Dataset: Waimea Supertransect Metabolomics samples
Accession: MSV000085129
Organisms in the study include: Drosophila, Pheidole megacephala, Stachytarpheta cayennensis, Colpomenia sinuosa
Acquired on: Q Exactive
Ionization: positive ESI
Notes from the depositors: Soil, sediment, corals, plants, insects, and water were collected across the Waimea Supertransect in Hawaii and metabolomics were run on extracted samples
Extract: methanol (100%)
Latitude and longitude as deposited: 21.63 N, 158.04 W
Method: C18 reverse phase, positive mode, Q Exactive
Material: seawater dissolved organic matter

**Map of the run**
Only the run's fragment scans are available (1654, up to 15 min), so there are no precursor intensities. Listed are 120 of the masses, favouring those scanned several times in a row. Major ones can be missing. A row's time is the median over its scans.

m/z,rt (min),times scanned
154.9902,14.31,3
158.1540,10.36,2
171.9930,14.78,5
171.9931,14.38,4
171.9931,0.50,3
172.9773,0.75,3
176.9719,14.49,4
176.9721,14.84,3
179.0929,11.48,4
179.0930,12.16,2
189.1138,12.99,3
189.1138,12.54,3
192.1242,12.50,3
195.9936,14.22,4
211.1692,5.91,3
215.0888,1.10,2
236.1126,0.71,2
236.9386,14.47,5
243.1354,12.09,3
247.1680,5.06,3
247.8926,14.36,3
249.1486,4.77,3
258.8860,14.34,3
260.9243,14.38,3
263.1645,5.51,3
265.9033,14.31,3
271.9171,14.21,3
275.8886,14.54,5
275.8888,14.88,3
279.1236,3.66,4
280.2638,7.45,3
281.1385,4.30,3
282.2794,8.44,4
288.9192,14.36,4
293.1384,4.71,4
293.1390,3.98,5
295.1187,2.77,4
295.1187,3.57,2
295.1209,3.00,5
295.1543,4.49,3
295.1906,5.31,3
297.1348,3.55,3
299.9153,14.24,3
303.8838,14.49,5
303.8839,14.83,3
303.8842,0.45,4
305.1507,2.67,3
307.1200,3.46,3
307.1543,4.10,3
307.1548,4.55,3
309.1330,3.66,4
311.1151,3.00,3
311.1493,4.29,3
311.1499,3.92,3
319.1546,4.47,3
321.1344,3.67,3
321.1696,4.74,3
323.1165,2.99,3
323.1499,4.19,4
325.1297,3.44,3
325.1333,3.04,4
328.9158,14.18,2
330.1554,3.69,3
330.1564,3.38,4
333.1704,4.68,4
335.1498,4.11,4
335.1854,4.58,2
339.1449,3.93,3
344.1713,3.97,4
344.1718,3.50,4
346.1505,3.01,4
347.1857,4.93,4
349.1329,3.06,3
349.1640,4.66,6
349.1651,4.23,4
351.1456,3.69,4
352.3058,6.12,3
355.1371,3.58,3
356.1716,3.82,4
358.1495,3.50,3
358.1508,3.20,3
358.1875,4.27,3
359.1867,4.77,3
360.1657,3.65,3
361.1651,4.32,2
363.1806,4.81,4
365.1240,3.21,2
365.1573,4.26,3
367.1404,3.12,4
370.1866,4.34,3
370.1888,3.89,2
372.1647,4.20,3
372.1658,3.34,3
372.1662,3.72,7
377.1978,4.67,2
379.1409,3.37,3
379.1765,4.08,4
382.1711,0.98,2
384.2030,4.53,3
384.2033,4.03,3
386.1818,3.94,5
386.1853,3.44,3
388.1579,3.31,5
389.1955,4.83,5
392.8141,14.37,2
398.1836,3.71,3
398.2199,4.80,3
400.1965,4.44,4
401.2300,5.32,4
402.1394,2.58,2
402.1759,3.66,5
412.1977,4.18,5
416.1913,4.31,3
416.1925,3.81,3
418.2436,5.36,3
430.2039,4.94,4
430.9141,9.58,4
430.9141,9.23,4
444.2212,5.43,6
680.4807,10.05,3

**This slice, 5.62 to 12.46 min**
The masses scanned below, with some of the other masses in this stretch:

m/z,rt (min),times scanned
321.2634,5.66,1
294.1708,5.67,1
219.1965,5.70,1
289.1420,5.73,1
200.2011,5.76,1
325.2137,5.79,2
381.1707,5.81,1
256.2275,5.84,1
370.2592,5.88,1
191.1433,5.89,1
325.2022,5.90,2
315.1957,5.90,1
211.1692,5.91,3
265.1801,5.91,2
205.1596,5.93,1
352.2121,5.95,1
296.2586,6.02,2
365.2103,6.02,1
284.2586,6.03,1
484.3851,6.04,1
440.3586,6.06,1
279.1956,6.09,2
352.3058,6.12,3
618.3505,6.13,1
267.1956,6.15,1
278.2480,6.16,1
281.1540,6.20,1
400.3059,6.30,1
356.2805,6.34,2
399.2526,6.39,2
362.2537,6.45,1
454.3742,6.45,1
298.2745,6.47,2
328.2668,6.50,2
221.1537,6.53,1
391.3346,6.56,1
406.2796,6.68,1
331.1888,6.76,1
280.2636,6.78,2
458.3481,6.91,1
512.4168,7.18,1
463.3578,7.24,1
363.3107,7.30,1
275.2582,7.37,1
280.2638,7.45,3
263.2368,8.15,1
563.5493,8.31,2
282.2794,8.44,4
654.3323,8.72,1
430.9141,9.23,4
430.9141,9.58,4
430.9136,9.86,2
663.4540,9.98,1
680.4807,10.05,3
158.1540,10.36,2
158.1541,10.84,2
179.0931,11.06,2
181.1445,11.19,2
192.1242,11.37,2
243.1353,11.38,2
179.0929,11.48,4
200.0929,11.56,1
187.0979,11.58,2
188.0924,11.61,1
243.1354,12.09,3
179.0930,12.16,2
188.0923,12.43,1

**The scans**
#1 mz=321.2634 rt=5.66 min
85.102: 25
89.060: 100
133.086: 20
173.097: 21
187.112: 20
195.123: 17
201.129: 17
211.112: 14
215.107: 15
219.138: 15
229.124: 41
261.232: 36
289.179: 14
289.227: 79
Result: Small ions: 89.060 C4H9O2+, 85.102 C6H13+.

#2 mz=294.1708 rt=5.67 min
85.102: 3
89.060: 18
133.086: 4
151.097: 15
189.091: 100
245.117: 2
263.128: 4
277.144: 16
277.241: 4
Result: Likely formula C16H20O4 ([M+NH4]+, ion C16H24NO4+).
Fragment ions: 151.097 C6H15O4+; 189.091 C12H13O2+; 277.144 C16H21O4+ (NH3 lost)

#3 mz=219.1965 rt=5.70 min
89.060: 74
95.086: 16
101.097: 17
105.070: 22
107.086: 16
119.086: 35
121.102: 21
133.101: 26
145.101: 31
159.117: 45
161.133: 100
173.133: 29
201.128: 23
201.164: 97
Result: Likely formula C12H26O3 ([M+H]+, ion C12H27O3+). Much of the strong signal is not assigned to this ion.

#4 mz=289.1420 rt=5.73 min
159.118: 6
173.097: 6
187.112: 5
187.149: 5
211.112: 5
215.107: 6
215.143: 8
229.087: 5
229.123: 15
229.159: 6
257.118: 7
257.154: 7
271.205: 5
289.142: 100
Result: Tentative composition C15H22NaO4+. This scan alone may not settle the call.
Fragment ions: 159.118 C12H15+; 173.097 C12H13O+; 187.112 C13H15O+; 187.149 C14H19+; 211.112 C15H15O+; 215.107 C14H15O2+; 215.143 C15H19O+; 229.123 C15H17O2+; 289.142 C15H22NaO4+ precursor

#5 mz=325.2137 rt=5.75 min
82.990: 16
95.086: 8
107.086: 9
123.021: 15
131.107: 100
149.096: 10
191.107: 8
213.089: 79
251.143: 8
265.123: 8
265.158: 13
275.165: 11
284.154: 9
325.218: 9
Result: Tentative composition C22H29O2+.
Fragment ions: 95.086 C7H11+; 107.086 C8H11+; 131.107 C7H15O2+; 149.096 C10H13O+; 191.107 C12H15O2+; 251.143 C18H19O+ (C4H10O lost); 265.158 C19H21O+ (C3H8O lost); 325.218 C22H29O2+ precursor

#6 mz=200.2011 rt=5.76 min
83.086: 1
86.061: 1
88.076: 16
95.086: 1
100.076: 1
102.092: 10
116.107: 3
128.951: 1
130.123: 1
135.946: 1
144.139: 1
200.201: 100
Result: Likely formula C12H25NO ([M+H]+, ion C12H26NO+).
Fragment ions: 83.086 C6H11+; 88.076 C4H10NO+; 100.076 C5H10NO+; 102.092 C5H12NO+ (C7H14 lost); 116.107 C6H14NO+ (C6H12 lost); 130.123 C7H16NO+ (C5H10 lost); 200.201 C12H26NO+ precursor
Ranked candidates for C12H25NO [M+H]+: Dodecanamide, CCCCCCCCCCCC(N)=O, p=44%; N,N-Dimethyldecanamide, CCCCCCCCCC(=O)N(C)C, p=5%; none of these, p=51%

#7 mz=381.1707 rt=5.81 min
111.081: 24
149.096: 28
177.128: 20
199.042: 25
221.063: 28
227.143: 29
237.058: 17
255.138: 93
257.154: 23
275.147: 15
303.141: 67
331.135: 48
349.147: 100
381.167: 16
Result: Neutral losses: CH4O to 349.147.

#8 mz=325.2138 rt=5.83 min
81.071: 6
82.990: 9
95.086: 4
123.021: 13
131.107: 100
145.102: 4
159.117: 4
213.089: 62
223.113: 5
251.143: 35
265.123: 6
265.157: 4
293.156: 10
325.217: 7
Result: Tentative composition C15H34O5P+.
Fragment ions: 81.071 C6H9+; 82.990 H4O3P+; 123.021 C3H8O3P+; 131.107 C7H15O2+; 145.102 C11H13+; 159.117 C12H15+; 213.089 C7H18O5P+; 325.217 C15H34O5P+ precursor

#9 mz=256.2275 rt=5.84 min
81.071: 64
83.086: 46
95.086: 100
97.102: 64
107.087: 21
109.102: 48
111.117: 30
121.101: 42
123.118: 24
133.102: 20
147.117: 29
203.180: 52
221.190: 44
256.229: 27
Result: Composition C15H30NO2+; not identified further.
Fragment ions: 81.071 C6H9+; 83.086 C6H11+; 95.086 C7H11+; 97.102 C7H13+; 107.087 C8H11+; 109.102 C8H13+; 111.117 C8H15+; 121.101 C9H13+; 123.118 C9H15+; 133.102 C10H13+; 203.180 C15H23+ (2 H2O + NH3 lost); 221.190 C15H25O+ (H2O + NH3 lost); 256.229 C15H30NO2+ precursor

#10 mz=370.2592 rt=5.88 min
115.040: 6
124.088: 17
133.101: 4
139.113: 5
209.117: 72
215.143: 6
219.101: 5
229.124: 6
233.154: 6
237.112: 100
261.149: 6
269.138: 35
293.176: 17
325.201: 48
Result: Tentative composition C20H36NO5+.
Fragment ions: 115.040 C5H7O3+; 133.101 C10H13+; 139.113 C9H15O+; 209.117 C12H17O3+; 269.138 C14H21O5+; 293.176 C17H25O4+; 325.201 C18H29O5+ (C2H7N lost)

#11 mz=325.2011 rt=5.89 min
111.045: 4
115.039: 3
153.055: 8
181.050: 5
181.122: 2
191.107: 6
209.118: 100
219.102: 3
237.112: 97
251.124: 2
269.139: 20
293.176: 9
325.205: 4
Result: Likely formula C18H28O5 ([M+H]+, ion C18H29O5+).
Fragment ions: 111.045 C6H7O2+; 153.055 C8H9O3+; 181.050 C9H9O4+; 191.107 C12H15O2+; 209.118 C12H17O3+; 237.112 C13H17O4+ (C5H12O lost); 269.139 C14H21O5+ (C4H8 lost); 293.176 C17H25O4+ (CH4O lost); 325.205 C18H29O5+ precursor

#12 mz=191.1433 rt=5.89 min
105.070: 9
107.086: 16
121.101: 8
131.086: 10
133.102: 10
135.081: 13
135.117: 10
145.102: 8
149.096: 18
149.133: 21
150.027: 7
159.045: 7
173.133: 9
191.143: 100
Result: Composition C13H19O+; not identified further.
Fragment ions: 105.070 C8H9+ (C5H10O lost); 107.086 C8H11+ (C5H8O lost); 121.101 C9H13+ (C4H6O lost); 131.086 C10H11+ (C3H8O lost); 133.102 C10H13+ (C3H6O lost); 135.081 C9H11O+ (C4H8 lost); 135.117 C10H15+ (C3H4O lost); 145.102 C11H13+ (C2H6O lost); 149.096 C10H13O+ (C3H6 lost); 149.133 C11H17+ (C2H2O lost); 173.133 C13H17+ (H2O lost); 191.143 C13H19O+ precursor

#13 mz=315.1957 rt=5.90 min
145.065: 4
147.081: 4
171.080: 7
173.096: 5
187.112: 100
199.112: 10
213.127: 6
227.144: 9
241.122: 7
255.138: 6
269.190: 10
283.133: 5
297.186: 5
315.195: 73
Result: Level 3: C20H26O3 | [M+H]+ | 1,4a-dimethyl-9-oxo-7-propan-2-yl-3,4,10,10a-tetrahydro-2H-phenanthrene-1-carboxylic acid or isomer | C(C)(C)c1ccc2c(c1)C(=O)CC1C(C)(C(=O)O)CCCC21C. Belongs to Prenol lipids.
Fragment ions: 145.065 C10H9O+; 147.081 C10H11O+; 171.080 C12H11O+; 173.096 C12H13O+; 187.112 C13H15O+; 199.112 C14H15O+; 213.127 C15H17O+; 227.144 C16H19O+ (C4H8O2 lost); 269.190 C19H25O+ (CH2O2 lost); 315.195 C20H27O3+ precursor

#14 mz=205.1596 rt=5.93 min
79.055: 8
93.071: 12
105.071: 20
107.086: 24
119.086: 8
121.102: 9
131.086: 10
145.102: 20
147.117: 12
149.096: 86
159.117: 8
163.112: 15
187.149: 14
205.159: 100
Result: Composition C14H21O+; not identified further.
Fragment ions: 79.055 C6H7+; 93.071 C7H9+; 105.071 C8H9+; 107.086 C8H11+ (C6H10O lost); 119.086 C9H11+ (C5H10O lost); 121.102 C9H13+ (C5H8O lost); 131.086 C10H11+ (C4H10O lost); 145.102 C11H13+ (C3H8O lost); 147.117 C11H15+ (C3H6O lost); 149.096 C10H13O+ (C4H8 lost); 159.117 C12H15+ (C2H6O lost); 163.112 C11H15O+ (C3H6 lost); 187.149 C14H19+ (H2O lost); 205.159 C14H21O+ precursor

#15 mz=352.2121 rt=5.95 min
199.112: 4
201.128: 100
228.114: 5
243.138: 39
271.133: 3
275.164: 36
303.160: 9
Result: Likely formula C19H26O5 ([M+NH4]+, ion C19H30NO5+).
Fragment ions: 201.128 C14H17O+; 243.138 C16H19O2+; 275.164 C17H23O3+ (C2H7NO2 lost); 303.160 C18H23O4+

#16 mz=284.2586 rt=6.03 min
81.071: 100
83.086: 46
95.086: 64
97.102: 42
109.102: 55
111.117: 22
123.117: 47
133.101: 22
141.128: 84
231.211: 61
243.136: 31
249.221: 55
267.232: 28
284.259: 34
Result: Composition C17H34NO2+; not identified further.
Fragment ions: 81.071 C6H9+; 83.086 C6H11+; 95.086 C7H11+; 97.102 C7H13+; 109.102 C8H13+; 111.117 C8H15+; 123.117 C9H15+; 133.101 C10H13+; 141.128 C9H17O+; 231.211 C17H27+ (2 H2O + NH3 lost); 249.221 C17H29O+ (H2O + NH3 lost); 267.232 C17H31O2+ (NH3 lost); 284.259 C17H34NO2+ precursor

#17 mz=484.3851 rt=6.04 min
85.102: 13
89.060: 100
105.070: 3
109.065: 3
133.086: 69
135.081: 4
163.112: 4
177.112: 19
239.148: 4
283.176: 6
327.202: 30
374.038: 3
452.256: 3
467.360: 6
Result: Likely formula C24H50O8 ([M+NH4]+, ion C24H54NO8+). Class: Organooxygen compounds.
Fragment ions: 85.102 C6H13+; 89.060 C4H9O2+; 133.086 C6H13O3+; 163.112 C11H15O+; 177.112 C8H17O4+; 283.176 C12H27O7+; 327.202 C14H31O8+; 467.360 C24H51O8+ (NH3 lost)
Ranked candidates for C24H50O8 [M+NH4]+: CCCCCCCCCCOCCOCCOCCOCCOCCOCCOCCO, p=55%; none of these, p=45%

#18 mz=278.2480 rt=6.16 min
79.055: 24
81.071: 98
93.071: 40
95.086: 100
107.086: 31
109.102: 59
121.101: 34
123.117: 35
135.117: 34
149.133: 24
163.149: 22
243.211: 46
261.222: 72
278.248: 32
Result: Probably FA 18:3 amide, C18H31NO, as [M+H]+.
Fragment ions: 79.055 C6H7+; 81.071 C6H9+; 93.071 C7H9+; 95.086 C7H11+; 107.086 C8H11+; 109.102 C8H13+; 121.101 C9H13+; 123.117 C9H15+; 135.117 C10H15+; 149.133 C11H17+; 163.149 C12H19+; 243.211 C18H27+ (H2O + NH3 lost); 261.222 C18H29O+ (NH3 lost); 278.248 C18H32NO+ precursor

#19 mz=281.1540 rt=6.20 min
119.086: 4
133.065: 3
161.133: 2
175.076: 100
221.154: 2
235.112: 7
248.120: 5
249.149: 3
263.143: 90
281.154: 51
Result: Likely formula C19H20O2 ([M+H]+, ion C19H21O2+).
Fragment ions: 175.076 C11H11O2+; 235.112 C17H15O+ (C2H6O lost); 263.143 C19H19O+ (H2O lost); 281.154 C19H21O2+ precursor

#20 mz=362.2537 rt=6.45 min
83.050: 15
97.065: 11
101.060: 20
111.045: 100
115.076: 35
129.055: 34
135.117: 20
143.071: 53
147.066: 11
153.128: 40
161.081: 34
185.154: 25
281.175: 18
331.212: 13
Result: Composition C18H36NO6+; not identified further. Class: Fatty Acyls.
Fragment ions: 83.050 C5H7O+; 97.065 C6H9O+; 101.060 C5H9O2+; 111.045 C6H7O2+; 115.076 C6H11O2+; 129.055 C6H9O3+; 135.117 C10H15+; 143.071 C7H11O3+; 147.066 C6H11O4+; 153.128 C10H17O+; 161.081 C7H13O4+; 185.154 C11H21O2+; 281.175 C16H25O4+; 331.212 C17H31O6+ (CH5N lost)

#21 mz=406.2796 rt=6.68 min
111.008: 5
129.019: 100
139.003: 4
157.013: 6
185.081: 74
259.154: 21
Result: Likely formula C20H36O7 ([M+NH4]+, ion C20H40NO7+). Class: Carboxylic acids and derivatives.
Fragment ions: 111.008 C5H3O3+; 129.019 C5H5O4+; 157.013 C6H5O5+; 185.081 C9H13O4+; 259.154 C13H23O5+
Ranked candidates for C20H36O7 [M+NH4]+: CCCCCCOC(=O)C(O)(CC(=O)OCCCC)CC(=O)OCCCC, p=28%; CCCCCCOC(=O)CC(O)(CC(=O)OCCCC)C(=O)OCCCC (in silico), p=15%; tributyl 2-ethoxypropane-1,2,3-tricarboxylate, CCCCOC(=O)CC(CC(=O)OCCCC)(OCC)C(=O)OCCCC, p=4%; none of these, p=53%

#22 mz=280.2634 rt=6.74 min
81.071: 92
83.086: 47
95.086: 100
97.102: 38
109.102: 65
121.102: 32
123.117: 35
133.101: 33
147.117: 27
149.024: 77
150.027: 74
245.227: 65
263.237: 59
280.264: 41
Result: Tentatively the lipid FA 18:2 amide (C18H33NO, [M+H]+).
Fragment ions: 81.071 C6H9+; 83.086 C6H11+; 95.086 C7H11+; 97.102 C7H13+; 109.102 C8H13+; 121.102 C9H13+; 123.117 C9H15+; 133.101 C10H13+; 147.117 C11H15+; 245.227 C18H29+ (H2O + NH3 lost); 263.237 C18H31O+ (NH3 lost); 280.264 C18H34NO+ precursor

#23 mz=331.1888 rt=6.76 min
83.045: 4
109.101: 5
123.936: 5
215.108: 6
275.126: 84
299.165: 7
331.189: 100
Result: Tentative composition C18H28NaO4+.
Fragment ions: 109.101 C8H13+; 275.126 C14H20NaO4+ (C4H8 lost); 331.189 C18H28NaO4+ precursor

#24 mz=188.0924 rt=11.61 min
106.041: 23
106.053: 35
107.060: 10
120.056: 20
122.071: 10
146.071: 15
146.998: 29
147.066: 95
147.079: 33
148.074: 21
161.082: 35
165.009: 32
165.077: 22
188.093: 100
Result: Composition C9H10N5+; not identified further.
Fragment ions: 106.041 C5H4N3+ (C4H6N2 lost); 106.053 C6H6N2+•; 107.060 C6H7N2+ (C3H3N3 lost); 120.056 C6H6N3+ (C3H4N2 lost); 122.071 C6H8N3+ (C3H2N2 lost); 146.071 C8H8N3+ (CH2N2 lost); 147.066 C7H7N4+ (C2H3N lost); 147.079 C8H9N3+•; 148.074 C7H8N4+•; 161.082 C8H9N4+ (HCN lost); 188.093 C9H10N5+ precursor

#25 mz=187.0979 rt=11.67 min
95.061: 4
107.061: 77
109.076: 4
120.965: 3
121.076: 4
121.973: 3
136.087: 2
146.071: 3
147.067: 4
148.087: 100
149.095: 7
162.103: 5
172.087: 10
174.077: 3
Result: Tentative composition C10H11N4+.
Fragment ions: 95.061 C5H7N2+ (C5H4N2 lost); 107.061 C6H7N2+ (C4H4N2 lost); 121.076 C7H9N2+ (C3H2N2 lost); 147.067 C7H7N4+ (C3H4 lost); 148.087 C8H10N3+ (C2HN lost)

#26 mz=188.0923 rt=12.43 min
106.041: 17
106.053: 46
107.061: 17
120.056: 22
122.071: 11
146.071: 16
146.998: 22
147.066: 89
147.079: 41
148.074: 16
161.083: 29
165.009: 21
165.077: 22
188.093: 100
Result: Composition C9H10N5+; not identified further.
Fragment ions: 106.041 C5H4N3+ (C4H6N2 lost); 106.053 C6H6N2+•; 107.061 C6H7N2+ (C3H3N3 lost); 120.056 C6H6N3+ (C3H4N2 lost); 122.071 C6H8N3+ (C3H2N2 lost); 146.071 C8H8N3+ (CH2N2 lost); 147.066 C7H7N4+ (C2H3N lost); 147.079 C8H9N3+•; 148.074 C7H8N4+•; 161.083 C8H9N4+ (HCN lost); 188.093 C9H10N5+ precursor

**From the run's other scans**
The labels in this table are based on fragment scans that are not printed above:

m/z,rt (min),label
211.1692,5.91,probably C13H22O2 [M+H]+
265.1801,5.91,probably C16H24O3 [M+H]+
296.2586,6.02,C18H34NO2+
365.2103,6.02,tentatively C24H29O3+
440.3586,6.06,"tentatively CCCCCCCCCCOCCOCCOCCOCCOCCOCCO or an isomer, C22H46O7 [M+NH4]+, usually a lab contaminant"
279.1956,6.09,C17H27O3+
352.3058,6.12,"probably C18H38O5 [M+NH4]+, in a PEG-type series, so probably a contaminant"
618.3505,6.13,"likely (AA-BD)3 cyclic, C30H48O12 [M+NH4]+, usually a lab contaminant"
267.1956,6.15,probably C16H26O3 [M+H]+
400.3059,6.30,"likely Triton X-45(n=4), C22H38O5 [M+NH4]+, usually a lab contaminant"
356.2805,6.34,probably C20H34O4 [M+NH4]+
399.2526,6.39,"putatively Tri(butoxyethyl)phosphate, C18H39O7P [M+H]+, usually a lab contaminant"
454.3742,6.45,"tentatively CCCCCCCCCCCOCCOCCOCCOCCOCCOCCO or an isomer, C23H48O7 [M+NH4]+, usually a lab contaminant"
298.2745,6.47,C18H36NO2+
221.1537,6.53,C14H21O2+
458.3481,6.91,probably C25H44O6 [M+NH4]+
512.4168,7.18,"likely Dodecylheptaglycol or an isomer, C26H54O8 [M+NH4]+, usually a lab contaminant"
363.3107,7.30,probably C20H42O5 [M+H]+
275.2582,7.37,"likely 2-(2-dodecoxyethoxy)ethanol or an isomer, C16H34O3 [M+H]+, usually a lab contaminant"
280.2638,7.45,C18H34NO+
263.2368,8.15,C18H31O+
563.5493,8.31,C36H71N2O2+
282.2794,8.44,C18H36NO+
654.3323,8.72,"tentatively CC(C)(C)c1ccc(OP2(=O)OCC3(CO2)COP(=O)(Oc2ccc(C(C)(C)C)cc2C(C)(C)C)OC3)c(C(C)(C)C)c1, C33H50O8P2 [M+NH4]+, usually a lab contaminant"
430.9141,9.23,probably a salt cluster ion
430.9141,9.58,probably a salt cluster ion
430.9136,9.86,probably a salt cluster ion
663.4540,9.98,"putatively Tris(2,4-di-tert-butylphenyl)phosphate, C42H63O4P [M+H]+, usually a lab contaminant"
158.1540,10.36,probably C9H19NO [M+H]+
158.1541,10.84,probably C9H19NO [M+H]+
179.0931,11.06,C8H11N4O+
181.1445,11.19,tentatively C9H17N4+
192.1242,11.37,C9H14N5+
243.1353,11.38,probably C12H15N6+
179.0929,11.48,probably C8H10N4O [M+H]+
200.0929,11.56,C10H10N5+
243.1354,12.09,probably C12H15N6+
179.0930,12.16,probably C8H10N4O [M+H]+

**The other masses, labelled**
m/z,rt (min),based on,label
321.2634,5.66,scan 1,unassigned
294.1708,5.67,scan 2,probably C16H20O4 [M+NH4]+
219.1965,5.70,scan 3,probably C12H26O3 [M+H]+ (the spectrum may be mixed)
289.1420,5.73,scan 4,tentatively C15H22NaO4+
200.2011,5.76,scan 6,probably C12H25NO [M+H]+
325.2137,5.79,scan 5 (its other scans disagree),tentatively C22H29O2+
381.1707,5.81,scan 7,unassigned
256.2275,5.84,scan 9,C15H30NO2+
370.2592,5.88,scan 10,tentatively C20H36NO5+
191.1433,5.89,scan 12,C13H19O+
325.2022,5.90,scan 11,probably C18H28O5 [M+H]+
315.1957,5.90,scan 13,"tentatively 1,4a-dimethyl-9-oxo-7-propan-2-yl-3,4,10,10a-tetrahydro-2H-phenanthrene-1-carboxylic acid or an isomer, C20H26O3 [M+H]+"
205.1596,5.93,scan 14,C14H21O+
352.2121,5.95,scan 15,probably C19H26O5 [M+NH4]+
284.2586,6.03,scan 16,C17H34NO2+
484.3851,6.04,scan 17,"probably C24H50O8 [M+NH4]+, in a PEG-type series, so probably a contaminant"
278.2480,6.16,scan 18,"likely FA 18:3 amide, C18H31NO [M+H]+"
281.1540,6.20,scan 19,probably C19H20O2 [M+H]+
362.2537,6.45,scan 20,C18H36NO6+
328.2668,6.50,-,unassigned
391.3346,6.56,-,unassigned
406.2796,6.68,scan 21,probably C20H36O7 [M+NH4]+
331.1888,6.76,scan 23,tentatively C18H28NaO4+
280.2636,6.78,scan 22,"tentatively FA 18:2 amide, C18H33NO [M+H]+"
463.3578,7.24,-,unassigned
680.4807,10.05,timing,"probably [M+NH4]+ of the molecule that gives 663.4540 (putatively Tris(2,4-di-tert-butylphenyl)phosphate), usually a lab contaminant"
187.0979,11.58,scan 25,tentatively C10H11N4+
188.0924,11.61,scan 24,C9H10N5+
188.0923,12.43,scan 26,C9H10N5+

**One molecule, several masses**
- At 9.98 min, 2 masses probably come from one molecule, putatively Tris(2,4-di-tert-butylphenyl)phosphate (C42H63O4P), usually a lab contaminant: 663.4540 [M+H]+ and 680.4807 [M+NH4]+.